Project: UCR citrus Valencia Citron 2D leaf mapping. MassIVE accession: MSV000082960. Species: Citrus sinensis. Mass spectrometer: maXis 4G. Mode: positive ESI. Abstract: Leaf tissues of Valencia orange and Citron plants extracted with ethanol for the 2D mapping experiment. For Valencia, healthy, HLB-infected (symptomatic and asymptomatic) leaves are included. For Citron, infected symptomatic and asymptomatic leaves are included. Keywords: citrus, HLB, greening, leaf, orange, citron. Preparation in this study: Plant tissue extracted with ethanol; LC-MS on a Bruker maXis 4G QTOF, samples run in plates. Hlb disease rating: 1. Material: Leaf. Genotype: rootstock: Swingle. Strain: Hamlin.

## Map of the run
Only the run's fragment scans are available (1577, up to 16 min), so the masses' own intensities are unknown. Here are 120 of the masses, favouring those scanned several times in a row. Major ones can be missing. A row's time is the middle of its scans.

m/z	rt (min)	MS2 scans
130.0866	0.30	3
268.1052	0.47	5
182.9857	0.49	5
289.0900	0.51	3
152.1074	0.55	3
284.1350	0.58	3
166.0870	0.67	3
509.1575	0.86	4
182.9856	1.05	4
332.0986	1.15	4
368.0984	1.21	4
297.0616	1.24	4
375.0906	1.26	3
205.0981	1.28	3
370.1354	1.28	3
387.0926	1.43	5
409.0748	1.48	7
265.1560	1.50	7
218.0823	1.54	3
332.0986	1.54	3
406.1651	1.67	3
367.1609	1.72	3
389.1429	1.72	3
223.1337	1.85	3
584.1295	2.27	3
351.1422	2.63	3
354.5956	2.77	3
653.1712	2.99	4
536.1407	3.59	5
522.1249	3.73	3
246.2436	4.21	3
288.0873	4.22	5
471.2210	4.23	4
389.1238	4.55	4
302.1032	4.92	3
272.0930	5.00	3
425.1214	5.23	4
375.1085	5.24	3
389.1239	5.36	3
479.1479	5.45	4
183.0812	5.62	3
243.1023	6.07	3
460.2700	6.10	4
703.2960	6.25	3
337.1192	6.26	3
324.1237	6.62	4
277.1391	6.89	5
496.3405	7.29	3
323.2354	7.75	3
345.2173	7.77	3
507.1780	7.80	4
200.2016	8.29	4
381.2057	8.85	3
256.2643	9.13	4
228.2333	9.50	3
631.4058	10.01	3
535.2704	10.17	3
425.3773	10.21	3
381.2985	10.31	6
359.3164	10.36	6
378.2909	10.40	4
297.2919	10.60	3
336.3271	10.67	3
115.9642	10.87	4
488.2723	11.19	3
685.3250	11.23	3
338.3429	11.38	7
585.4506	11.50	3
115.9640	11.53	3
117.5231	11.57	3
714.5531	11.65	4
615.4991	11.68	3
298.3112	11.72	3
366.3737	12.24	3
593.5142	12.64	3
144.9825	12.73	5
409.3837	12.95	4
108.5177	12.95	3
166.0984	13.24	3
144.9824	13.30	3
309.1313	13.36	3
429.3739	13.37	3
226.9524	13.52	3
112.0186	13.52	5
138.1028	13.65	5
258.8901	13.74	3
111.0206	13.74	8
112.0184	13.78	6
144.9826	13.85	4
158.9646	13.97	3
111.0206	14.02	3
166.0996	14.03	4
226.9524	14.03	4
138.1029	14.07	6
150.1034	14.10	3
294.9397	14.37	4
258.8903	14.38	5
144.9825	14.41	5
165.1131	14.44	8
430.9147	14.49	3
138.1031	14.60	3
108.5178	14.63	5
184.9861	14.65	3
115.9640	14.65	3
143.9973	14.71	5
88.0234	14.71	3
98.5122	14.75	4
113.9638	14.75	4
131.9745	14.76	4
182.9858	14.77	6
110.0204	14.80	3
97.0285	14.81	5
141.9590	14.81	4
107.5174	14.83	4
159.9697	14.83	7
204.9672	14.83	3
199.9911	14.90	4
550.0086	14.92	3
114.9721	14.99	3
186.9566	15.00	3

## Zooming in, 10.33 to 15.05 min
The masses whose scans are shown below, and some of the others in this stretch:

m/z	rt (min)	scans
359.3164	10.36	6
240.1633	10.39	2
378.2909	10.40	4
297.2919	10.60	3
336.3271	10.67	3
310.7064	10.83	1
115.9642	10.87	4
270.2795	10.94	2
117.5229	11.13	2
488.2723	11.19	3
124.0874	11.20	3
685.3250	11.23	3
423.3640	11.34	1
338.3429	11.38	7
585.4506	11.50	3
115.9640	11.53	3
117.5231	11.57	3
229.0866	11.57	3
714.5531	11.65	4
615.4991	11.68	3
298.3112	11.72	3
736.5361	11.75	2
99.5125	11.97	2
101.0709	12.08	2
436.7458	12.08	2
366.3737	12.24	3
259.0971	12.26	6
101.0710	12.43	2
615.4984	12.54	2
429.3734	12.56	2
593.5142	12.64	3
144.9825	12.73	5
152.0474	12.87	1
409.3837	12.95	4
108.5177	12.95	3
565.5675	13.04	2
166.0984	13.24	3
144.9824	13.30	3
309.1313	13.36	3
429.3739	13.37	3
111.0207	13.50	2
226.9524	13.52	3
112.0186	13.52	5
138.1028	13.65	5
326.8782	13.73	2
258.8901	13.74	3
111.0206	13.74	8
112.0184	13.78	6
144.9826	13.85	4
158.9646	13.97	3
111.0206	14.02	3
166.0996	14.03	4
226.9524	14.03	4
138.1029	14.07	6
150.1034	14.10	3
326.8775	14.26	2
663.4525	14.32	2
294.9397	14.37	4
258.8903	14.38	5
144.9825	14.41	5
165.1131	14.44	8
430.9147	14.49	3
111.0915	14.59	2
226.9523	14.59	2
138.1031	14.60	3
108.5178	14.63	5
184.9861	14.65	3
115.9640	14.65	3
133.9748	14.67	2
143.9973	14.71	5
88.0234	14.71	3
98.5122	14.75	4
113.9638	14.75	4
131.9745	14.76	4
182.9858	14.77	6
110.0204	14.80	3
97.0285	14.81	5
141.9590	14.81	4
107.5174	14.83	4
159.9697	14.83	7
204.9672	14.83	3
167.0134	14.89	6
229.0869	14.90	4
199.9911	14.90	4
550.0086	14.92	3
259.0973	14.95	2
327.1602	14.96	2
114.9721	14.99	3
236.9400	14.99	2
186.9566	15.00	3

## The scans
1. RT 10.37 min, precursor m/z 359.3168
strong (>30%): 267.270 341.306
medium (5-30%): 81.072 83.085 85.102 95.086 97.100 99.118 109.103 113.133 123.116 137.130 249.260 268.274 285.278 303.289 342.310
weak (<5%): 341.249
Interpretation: Composition C21H43O4+; not identified further. (p = 1.00).
Peak formulas, by exact mass:
m/z 341.306 C21H41O3+
m/z 303.289 C18H39O3+
m/z 285.278 C18H37O2+
m/z 267.270 C18H35O+
m/z 123.116 C9H15+
m/z 113.133 C8H17+
m/z 109.103 C8H13+
m/z 99.118 C7H15+
m/z 97.100 C7H13+
m/z 95.086 C7H11+
m/z 85.102 C6H13+
m/z 83.085 C6H11+

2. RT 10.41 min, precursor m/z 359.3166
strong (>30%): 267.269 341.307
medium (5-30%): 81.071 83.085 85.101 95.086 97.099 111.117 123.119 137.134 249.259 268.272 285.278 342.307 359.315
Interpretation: Composition C21H43O4+; not identified further. (p = 1.00). Class: Glycerolipids.
Peak formulas, by exact mass:
m/z 359.315 precursor
m/z 341.307 C21H41O3+
m/z 285.278 C18H37O2+
m/z 267.269 C18H35O+
m/z 249.259 C18H33+
m/z 111.117 C8H15+
m/z 95.086 C7H11+
m/z 85.101 C6H13+
m/z 83.085 C6H11+
m/z 81.071 C6H9+

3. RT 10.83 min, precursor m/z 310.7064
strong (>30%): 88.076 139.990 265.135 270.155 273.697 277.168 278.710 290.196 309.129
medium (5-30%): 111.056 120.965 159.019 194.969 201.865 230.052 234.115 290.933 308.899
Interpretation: Low-mass fragments fit 88.076 C4H10NO+.

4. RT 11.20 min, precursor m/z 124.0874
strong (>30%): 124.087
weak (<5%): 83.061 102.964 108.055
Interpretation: Composition C6H10N3+; not identified further. (p = 0.95).
Peak formulas, by exact mass:
m/z 124.087 precursor
m/z 108.055 C5H6N3+
m/z 83.061 C4H7N2+

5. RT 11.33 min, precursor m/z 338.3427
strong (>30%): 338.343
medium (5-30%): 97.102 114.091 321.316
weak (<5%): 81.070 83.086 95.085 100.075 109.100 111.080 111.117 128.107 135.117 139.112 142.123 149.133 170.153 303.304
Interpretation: Ion C22H44NO+, likely [M+H]+ of C22H43NO; structure open. (p = 0.95). Class: Fatty Acyls.
Peak formulas, by exact mass:
m/z 338.343 precursor
m/z 321.316 C22H41O+
m/z 303.304 C22H39+
m/z 170.153 C10H20NO+
m/z 149.133 C11H17+
m/z 142.123 C8H16NO+
m/z 139.112 C9H15O+
m/z 135.117 C10H15+
m/z 128.107 C7H14NO+
m/z 114.091 C6H12NO+
m/z 111.117 C8H15+
m/z 111.080 C7H11O+
m/z 109.100 C8H13+
m/z 100.075 C5H10NO+
m/z 97.102 C7H13+
m/z 95.085 C7H11+
m/z 83.086 C6H11+
m/z 81.070 C6H9+

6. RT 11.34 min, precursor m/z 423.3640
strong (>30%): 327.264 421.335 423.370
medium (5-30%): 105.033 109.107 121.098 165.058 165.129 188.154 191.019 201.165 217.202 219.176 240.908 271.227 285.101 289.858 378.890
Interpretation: Low-mass fragments fit 165.129 C11H17O+.

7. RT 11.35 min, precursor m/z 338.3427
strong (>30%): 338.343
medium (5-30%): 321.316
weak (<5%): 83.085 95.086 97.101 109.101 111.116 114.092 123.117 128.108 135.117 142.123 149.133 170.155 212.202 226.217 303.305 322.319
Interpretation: Lipid FA 22:1 amide (C22H43NO, [M+H]+), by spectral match.
Peak formulas, by exact mass:
m/z 338.343 precursor
m/z 321.316 C22H41O+
m/z 303.305 C22H39+
m/z 226.217 C14H28NO+
m/z 212.202 C13H26NO+
m/z 170.155 C10H20NO+
m/z 149.133 C11H17+
m/z 142.123 C8H16NO+
m/z 135.117 C10H15+
m/z 128.108 C7H14NO+
m/z 123.117 C9H15+
m/z 114.092 C6H12NO+
m/z 111.116 C8H15+
m/z 109.101 C8H13+
m/z 97.101 C7H13+
m/z 95.086 C7H11+
m/z 83.085 C6H11+

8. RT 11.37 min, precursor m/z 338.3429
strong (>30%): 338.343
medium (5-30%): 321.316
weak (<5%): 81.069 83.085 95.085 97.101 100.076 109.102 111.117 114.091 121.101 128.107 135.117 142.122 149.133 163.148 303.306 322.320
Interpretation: Lipid FA 22:1 amide (C22H43NO, [M+H]+), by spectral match.
Peak formulas, by exact mass:
m/z 338.343 precursor
m/z 321.316 C22H41O+
m/z 303.306 C22H39+
m/z 163.148 C12H19+
m/z 149.133 C11H17+
m/z 142.122 C8H16NO+
m/z 135.117 C10H15+
m/z 128.107 C7H14NO+
m/z 121.101 C9H13+
m/z 114.091 C6H12NO+
m/z 111.117 C8H15+
m/z 109.102 C8H13+
m/z 100.076 C5H10NO+
m/z 97.101 C7H13+
m/z 95.085 C7H11+
m/z 83.085 C6H11+
m/z 81.069 C6H9+

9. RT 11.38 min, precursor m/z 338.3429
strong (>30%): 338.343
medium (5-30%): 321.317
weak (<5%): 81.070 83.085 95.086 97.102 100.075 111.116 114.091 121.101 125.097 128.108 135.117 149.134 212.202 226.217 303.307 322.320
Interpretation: [M+H]+ of FA 22:1 amide, C22H43NO; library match, given at the level the spectrum supports.
Peak formulas, by exact mass:
m/z 338.343 precursor
m/z 321.317 C22H41O+
m/z 303.307 C22H39+
m/z 226.217 C14H28NO+
m/z 212.202 C13H26NO+
m/z 135.117 C10H15+
m/z 128.108 C7H14NO+
m/z 125.097 C8H13O+
m/z 121.101 C9H13+
m/z 114.091 C6H12NO+
m/z 111.116 C8H15+
m/z 100.075 C5H10NO+
m/z 97.102 C7H13+
m/z 95.086 C7H11+
m/z 83.085 C6H11+
m/z 81.070 C6H9+

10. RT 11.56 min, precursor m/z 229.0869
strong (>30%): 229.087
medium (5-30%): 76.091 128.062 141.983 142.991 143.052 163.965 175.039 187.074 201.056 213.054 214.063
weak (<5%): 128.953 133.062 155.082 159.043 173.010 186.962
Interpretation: Composition C14H13O3+; not identified further. (p = 0.94).
Peak formulas, by exact mass:
m/z 229.087 precursor
m/z 213.054 C13H9O3+
m/z 201.056 C12H9O3+
m/z 187.074 C12H11O2+
m/z 175.039 C10H7O3+
m/z 159.043 C10H7O2+

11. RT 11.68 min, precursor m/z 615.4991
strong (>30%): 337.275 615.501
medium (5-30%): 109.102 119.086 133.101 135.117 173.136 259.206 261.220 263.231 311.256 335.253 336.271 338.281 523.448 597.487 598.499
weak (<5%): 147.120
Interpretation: Ion C39H67O5+, likely [M+H]+ of C39H66O5; structure open. (p = 0.90).
Peak formulas, by exact mass:
m/z 615.501 precursor
m/z 597.487 C39H65O4+
m/z 523.448 C36H59O2+
m/z 337.275 C21H37O3+
m/z 311.256 C19H35O3+
m/z 261.220 C18H29O+
m/z 259.206 C18H27O+
m/z 135.117 C10H15+
m/z 133.101 C10H13+
m/z 119.086 C9H11+
m/z 109.102 C8H13+

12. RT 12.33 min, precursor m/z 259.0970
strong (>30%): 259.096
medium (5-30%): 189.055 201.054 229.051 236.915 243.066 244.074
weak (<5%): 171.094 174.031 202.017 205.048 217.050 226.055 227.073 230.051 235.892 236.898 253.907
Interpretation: Composition C15H15O4+; not identified further. (p = 0.98).
Structure candidates for C15H14O4 [M+H]+, most likely first:
5-Methoxyseselin, COc1cc2c(c3oc(=O)ccc13)C=CC(C)(C)O2, p=0.10
4-methoxy-8,8-dimethylpyrano[2,3-f]chromen-2-one, COc1cc(=O)oc2c3c(ccc12)OC(C)(C)C=C3, p=0.05
Alloxanthoxyletin, COc1cc2oc(=O)ccc2c2c1C=CC(C)(C)O2, p=0.05
none of these, p=0.80
Peak formulas, by exact mass:
m/z 259.096 precursor
m/z 243.066 C14H11O4+
m/z 229.051 C13H9O4+
m/z 217.050 C12H9O4+
m/z 205.048 C11H9O4+
m/z 201.054 C12H9O3+
m/z 189.055 C11H9O3+

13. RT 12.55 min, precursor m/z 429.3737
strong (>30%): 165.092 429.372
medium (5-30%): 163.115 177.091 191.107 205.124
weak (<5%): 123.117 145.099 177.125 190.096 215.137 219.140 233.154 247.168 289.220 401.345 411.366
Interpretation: Composition C29H49O2+; not identified further. (p = 0.99). Class: Prenol lipids.
Structure candidates, most likely first:
Cc1c(C)c2c(c(C)c1O)C=CC(C)(CCCC(C)CCCC(C)CCCC(C)C)O2 as [M+H]+, p=0.12
Tocopherylquinone, CC1=C(C)C(=O)C(CCC(C)(O)CCCC(C)CCCC(C)CCCC(C)C)=C(C)C1=O as [M+H-H2O]+, p=0.09
Cc1c(C)c2c(c(C)c1O)CCC(C)(CCCC(C)CCCC(C)CCCC(C)(C)O)O2 as [M+H-H2O]+, p=0.04
13-hydroxy-alpha-tocopherol, Cc1c(C)c2c(c(C)c1O)CCC(C)(CCCC(C)CCCC(C)CCCC(C)CO)O2 as [M+H-H2O]+, p=0.03
none of these, p=0.72
Peak formulas, by exact mass:
m/z 429.372 precursor
m/z 247.168 C16H23O2+
m/z 233.154 C15H21O2+
m/z 205.124 C13H17O2+
m/z 191.107 C12H15O2+
m/z 177.091 C11H13O2+
m/z 165.092 C10H13O2+
m/z 123.117 C9H15+

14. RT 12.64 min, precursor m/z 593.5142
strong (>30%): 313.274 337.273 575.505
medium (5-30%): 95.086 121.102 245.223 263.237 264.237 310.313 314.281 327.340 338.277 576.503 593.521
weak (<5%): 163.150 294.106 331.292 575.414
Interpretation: Ion C37H69O5+, likely [M+H]+ of C37H68O5; structure open. (p = 0.96). Class: Glycerolipids.
Peak formulas, by exact mass:
m/z 575.505 C37H67O4+
m/z 337.273 C21H37O3+
m/z 313.274 C19H37O3+
m/z 263.237 C18H31O+
m/z 121.102 C9H13+
m/z 95.086 C7H11+

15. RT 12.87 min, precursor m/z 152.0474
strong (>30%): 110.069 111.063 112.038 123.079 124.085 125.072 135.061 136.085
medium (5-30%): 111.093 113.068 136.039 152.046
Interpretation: Unknown.

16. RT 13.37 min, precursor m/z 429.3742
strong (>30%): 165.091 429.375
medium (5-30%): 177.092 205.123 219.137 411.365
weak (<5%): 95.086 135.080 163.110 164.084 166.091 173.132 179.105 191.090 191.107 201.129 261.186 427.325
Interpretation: Ion formula probably C29H49O2+. (p = 0.88).
Peak formulas, by exact mass:
m/z 429.375 precursor
m/z 411.365 C29H47O+
m/z 261.186 C17H25O2+
m/z 219.137 C14H19O2+
m/z 205.123 C13H17O2+
m/z 201.129 C14H17O+
m/z 191.107 C12H15O2+
m/z 179.105 C11H15O2+
m/z 177.092 C11H13O2+
m/z 173.132 C13H17+
m/z 165.091 C10H13O2+
m/z 135.080 C9H11O+
m/z 95.086 C7H11+

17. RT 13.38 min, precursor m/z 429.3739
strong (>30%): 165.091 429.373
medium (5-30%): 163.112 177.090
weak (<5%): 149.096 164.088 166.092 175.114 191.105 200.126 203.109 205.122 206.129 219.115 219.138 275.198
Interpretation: Composition C29H49O2+; not identified further. (p = 0.98).
Structure candidates for C29H48O2 [M+H]+, most likely first:
Cc1c(C)c2c(c(C)c1O)CCC(C)(C=CCC(C)CCCC(C)CCCC(C)C)O2, p=0.26
none of these, p=0.74
Peak formulas, by exact mass:
m/z 429.373 precursor
m/z 275.198 C18H27O2+
m/z 219.138 C14H19O2+
m/z 205.122 C13H17O2+
m/z 191.105 C12H15O2+
m/z 177.090 C11H13O2+
m/z 165.091 C10H13O2+
m/z 163.112 C11H15O+
m/z 149.096 C10H13O+

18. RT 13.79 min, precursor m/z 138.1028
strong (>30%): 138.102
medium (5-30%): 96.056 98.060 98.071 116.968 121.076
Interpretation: Ion C7H12N3+, likely [M+H]+ of C7H11N3; structure open. (p = 0.98).
Structure candidates for C7H11N3 [M+H]+, most likely first:
Isaxonine, CC(C)Nc1ncccn1, p=0.38
C=CCn1c(N)cnc1C (in silico), p=0.07
N-(2-prop-1-en-2-yl-1,5-dihydropyrazol-3-yl)methanimine, C=NC1=CCNN1C(=C)C, p=0.04
none of these, p=0.51
Peak formulas, by exact mass:
m/z 138.102 precursor
m/z 121.076 C7H9N2+
m/z 98.071 C4H8N3+
m/z 96.056 C4H6N3+

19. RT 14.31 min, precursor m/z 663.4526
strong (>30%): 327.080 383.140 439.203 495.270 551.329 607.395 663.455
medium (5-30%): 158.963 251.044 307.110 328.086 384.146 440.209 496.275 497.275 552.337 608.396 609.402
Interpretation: [M+H]+ of Tris(2,4-di-tert-butylphenyl)phosphate (C42H63O4P); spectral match. CC(C)(C)c1ccc(OP(=O)(Oc2ccc(C(C)(C)C)cc2C(C)(C)C)Oc2ccc(C(C)(C)C)cc2C(C)(C)C)c(C(C)(C)C)c1.
Peak formulas, by exact mass:
m/z 663.455 precursor
m/z 607.395 C38H56O4P+
m/z 551.329 C34H48O4P+
m/z 439.203 C26H32O4P+
m/z 383.140 C22H24O4P+

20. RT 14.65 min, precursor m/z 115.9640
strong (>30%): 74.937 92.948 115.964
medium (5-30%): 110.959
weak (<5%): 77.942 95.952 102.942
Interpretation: Likely inorganic or metal-containing ion. (p = 0.80)

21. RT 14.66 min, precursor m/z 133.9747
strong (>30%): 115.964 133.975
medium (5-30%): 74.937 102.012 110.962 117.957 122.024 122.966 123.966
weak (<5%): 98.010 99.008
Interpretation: Likely inorganic or metal-containing ion. (p = 0.80)

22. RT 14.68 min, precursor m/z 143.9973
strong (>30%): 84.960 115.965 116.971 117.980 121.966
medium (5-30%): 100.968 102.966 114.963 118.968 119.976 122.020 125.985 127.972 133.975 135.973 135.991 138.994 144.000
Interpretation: Likely inorganic or metal-containing ion. (p = 0.80)

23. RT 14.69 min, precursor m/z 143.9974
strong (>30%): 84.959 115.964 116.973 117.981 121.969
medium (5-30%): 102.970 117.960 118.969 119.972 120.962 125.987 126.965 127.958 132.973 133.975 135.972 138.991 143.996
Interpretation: Likely inorganic or metal-containing ion. (p = 0.80)

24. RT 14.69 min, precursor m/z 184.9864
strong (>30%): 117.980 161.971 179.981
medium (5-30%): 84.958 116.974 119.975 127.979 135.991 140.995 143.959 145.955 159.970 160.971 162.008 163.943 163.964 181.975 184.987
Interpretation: Likely inorganic or metal-containing ion. (p = 0.80)

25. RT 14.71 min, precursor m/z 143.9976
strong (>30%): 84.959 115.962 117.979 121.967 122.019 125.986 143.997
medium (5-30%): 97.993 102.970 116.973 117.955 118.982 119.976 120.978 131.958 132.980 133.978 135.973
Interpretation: Likely inorganic or metal-containing ion. (p = 0.80)

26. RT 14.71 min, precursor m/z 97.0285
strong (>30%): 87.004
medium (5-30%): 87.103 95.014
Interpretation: Ion formula probably C5H5O2+. A better scan would help confirm this.

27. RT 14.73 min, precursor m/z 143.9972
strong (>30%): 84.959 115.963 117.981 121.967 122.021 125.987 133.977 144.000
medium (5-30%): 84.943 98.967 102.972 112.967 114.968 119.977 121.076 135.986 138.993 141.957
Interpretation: Likely inorganic or metal-containing ion. (p = 0.80)

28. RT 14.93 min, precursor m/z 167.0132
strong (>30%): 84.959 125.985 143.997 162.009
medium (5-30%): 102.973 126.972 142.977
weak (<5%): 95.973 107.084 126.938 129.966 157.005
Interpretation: Likely inorganic or metal-containing ion. (p = 0.80)

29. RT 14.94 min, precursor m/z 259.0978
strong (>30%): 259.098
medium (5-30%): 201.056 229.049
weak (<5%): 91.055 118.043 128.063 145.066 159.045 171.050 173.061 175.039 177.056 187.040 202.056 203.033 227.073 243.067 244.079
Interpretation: Ion C15H15O4+, likely [M+H]+ of C15H14O4; structure open. (p = 0.88).
Structure candidates for C15H14O4 [M+H]+, most likely first:
Xanthoxyletin, COc1c2c(cc3oc(=O)ccc13)OC(C)(C)C=C2, p=0.16
5-Methoxyseselin, COc1cc2c(c3oc(=O)ccc13)C=CC(C)(C)O2, p=0.07
Alloxanthoxyletin, COc1cc2oc(=O)ccc2c2c1C=CC(C)(C)O2, p=0.05
Dehydrogeijerin, COc1cc2oc(=O)ccc2cc1C(=O)C=C(C)C, p=0.03
4-methoxy-8,8-dimethylpyrano[2,3-f]chromen-2-one, COc1cc(=O)oc2c3c(ccc12)OC(C)(C)C=C3, p=0.03
none of these, p=0.66
Peak formulas, by exact mass:
m/z 259.098 precursor
m/z 243.067 C14H11O4+
m/z 229.049 C13H9O4+
m/z 203.033 C11H7O4+
m/z 201.056 C12H9O3+
m/z 187.040 C11H7O3+
m/z 177.056 C10H9O3+
m/z 175.039 C10H7O3+
m/z 173.061 C11H9O2+
m/z 91.055 C7H7+

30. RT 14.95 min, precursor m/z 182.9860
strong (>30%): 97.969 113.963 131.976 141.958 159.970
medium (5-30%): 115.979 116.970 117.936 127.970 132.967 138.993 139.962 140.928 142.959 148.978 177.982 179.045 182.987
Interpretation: Likely inorganic or metal-containing ion. (p = 0.80)

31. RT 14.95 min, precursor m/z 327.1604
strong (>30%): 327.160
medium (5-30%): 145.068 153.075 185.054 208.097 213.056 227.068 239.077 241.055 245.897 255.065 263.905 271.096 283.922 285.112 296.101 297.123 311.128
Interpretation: Composition C20H23O4+; not identified further. A better scan would help confirm this.

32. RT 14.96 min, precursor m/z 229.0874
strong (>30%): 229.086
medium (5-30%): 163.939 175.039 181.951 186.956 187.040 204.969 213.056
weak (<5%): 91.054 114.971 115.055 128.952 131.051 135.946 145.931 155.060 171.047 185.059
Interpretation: Ion C14H13O3+, likely [M+H]+ of C14H12O3; structure open.

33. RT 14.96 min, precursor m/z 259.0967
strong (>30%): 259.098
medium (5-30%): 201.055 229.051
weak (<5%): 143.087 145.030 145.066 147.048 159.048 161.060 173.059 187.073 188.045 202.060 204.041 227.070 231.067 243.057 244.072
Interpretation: Composition C15H15O4+; not identified further. (p = 0.99).
Structure candidates for C15H14O4 [M+H]+, most likely first:
5-Methoxyseselin, COc1cc2c(c3oc(=O)ccc13)C=CC(C)(C)O2, p=0.10
4-methoxy-8,8-dimethylpyrano[2,3-f]chromen-2-one, COc1cc(=O)oc2c3c(ccc12)OC(C)(C)C=C3, p=0.07
none of these, p=0.83
Peak formulas, by exact mass:
m/z 259.098 precursor
m/z 231.067 C13H11O4+
m/z 229.051 C13H9O4+
m/z 227.070 C14H11O3+
m/z 201.055 C12H9O3+
m/z 187.073 C12H11O2+
m/z 173.059 C11H9O2+
m/z 161.060 C10H9O2+
m/z 145.066 C10H9O+
m/z 143.087 C11H11+

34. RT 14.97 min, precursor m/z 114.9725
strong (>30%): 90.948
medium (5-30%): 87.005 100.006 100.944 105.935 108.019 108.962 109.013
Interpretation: Likely inorganic or metal-containing ion. (p = 0.80)

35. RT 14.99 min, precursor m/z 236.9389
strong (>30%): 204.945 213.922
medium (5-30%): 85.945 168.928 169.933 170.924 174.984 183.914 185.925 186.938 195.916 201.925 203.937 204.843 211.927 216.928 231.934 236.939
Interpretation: Likely inorganic or metal-containing ion. (p = 0.80)

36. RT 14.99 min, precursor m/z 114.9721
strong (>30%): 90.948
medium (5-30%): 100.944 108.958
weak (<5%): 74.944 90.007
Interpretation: Likely inorganic or metal-containing ion. (p = 0.80)

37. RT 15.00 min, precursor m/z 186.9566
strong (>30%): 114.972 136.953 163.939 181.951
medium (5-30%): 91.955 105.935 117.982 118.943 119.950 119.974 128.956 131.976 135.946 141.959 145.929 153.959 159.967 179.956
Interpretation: Likely inorganic or metal-containing ion. (p = 0.80)

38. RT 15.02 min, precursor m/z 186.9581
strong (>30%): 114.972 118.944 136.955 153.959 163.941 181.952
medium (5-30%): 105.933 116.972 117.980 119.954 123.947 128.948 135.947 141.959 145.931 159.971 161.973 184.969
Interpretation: Likely inorganic or metal-containing ion. (p = 0.80)

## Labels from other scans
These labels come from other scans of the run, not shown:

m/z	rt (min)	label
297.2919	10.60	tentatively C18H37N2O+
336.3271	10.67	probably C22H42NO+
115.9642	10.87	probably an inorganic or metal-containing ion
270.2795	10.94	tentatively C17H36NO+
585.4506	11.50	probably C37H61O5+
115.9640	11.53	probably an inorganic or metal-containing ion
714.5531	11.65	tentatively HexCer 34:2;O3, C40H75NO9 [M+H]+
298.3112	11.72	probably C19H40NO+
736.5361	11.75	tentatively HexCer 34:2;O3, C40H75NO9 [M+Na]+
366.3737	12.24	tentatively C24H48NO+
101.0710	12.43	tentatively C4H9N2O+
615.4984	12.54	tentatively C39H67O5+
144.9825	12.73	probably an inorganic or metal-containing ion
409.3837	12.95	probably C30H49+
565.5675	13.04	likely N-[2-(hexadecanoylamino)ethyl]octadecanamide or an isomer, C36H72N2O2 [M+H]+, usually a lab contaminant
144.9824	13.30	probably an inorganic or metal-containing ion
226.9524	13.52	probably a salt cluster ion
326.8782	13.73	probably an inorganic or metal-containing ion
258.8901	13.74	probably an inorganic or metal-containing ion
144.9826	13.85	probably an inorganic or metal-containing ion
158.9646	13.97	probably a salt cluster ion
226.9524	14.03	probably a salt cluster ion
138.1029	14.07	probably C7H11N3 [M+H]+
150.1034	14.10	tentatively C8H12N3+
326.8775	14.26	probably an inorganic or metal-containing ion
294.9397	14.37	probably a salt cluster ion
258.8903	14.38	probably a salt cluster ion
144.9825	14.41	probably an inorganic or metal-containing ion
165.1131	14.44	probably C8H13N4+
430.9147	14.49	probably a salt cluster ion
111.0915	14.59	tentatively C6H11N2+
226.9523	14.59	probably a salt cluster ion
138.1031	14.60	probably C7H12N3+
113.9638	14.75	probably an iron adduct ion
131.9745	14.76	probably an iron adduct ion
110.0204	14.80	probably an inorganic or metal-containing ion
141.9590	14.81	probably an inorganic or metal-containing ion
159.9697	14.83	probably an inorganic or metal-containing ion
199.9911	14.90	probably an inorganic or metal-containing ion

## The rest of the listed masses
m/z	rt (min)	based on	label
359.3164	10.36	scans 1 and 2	C21H43O4+
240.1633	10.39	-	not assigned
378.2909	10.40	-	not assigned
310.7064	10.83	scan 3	not assigned
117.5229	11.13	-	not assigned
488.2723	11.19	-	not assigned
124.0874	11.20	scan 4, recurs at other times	C6H10N3+ (perhaps background, or a peak's tail)
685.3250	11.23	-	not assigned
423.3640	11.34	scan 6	not assigned
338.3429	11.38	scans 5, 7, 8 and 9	putatively FA 22:1 amide, C22H43NO [M+H]+, usually a lab contaminant
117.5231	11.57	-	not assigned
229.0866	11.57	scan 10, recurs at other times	C14H13O3+ (perhaps background, or a peak's tail)
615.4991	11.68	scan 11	probably C39H66O5 [M+H]+
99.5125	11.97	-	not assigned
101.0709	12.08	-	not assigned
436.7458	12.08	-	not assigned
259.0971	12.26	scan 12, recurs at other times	C15H15O4+ (perhaps background, or a peak's tail)
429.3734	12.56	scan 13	C29H49O2+
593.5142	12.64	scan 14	probably C37H68O5 [M+H]+
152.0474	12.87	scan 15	not assigned
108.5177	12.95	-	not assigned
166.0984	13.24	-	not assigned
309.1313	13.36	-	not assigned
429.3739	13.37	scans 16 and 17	tentatively C29H49O2+
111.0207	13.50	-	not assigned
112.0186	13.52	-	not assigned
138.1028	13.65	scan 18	probably C7H11N3 [M+H]+
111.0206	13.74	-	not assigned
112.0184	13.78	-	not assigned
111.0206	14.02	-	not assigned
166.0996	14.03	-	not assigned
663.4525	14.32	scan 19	putatively Tris(2,4-di-tert-butylphenyl)phosphate, C42H63O4P [M+H]+, usually a lab contaminant
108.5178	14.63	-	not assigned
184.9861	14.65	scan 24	probably an inorganic or metal-containing ion
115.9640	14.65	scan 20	probably an inorganic or metal-containing ion
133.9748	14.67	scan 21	probably an inorganic or metal-containing ion
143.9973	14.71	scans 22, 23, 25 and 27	probably an inorganic or metal-containing ion
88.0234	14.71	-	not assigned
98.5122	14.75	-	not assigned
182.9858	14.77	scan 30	probably an inorganic or metal-containing ion
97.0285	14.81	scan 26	tentatively C5H5O2+
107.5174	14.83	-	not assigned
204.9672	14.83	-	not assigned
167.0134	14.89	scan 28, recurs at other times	probably an inorganic or metal-containing ion (perhaps background, or a peak's tail)
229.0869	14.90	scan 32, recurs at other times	probably C14H12O3 [M+H]+ (perhaps background, or a peak's tail)
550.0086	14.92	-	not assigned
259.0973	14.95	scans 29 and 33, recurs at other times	probably C15H14O4 [M+H]+ (perhaps background, or a peak's tail)
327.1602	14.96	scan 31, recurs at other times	probably C20H23O4+ (perhaps background, or a peak's tail)
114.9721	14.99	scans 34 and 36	probably an inorganic or metal-containing ion
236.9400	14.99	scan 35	probably an inorganic or metal-containing ion
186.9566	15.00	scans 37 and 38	probably an inorganic or metal-containing ion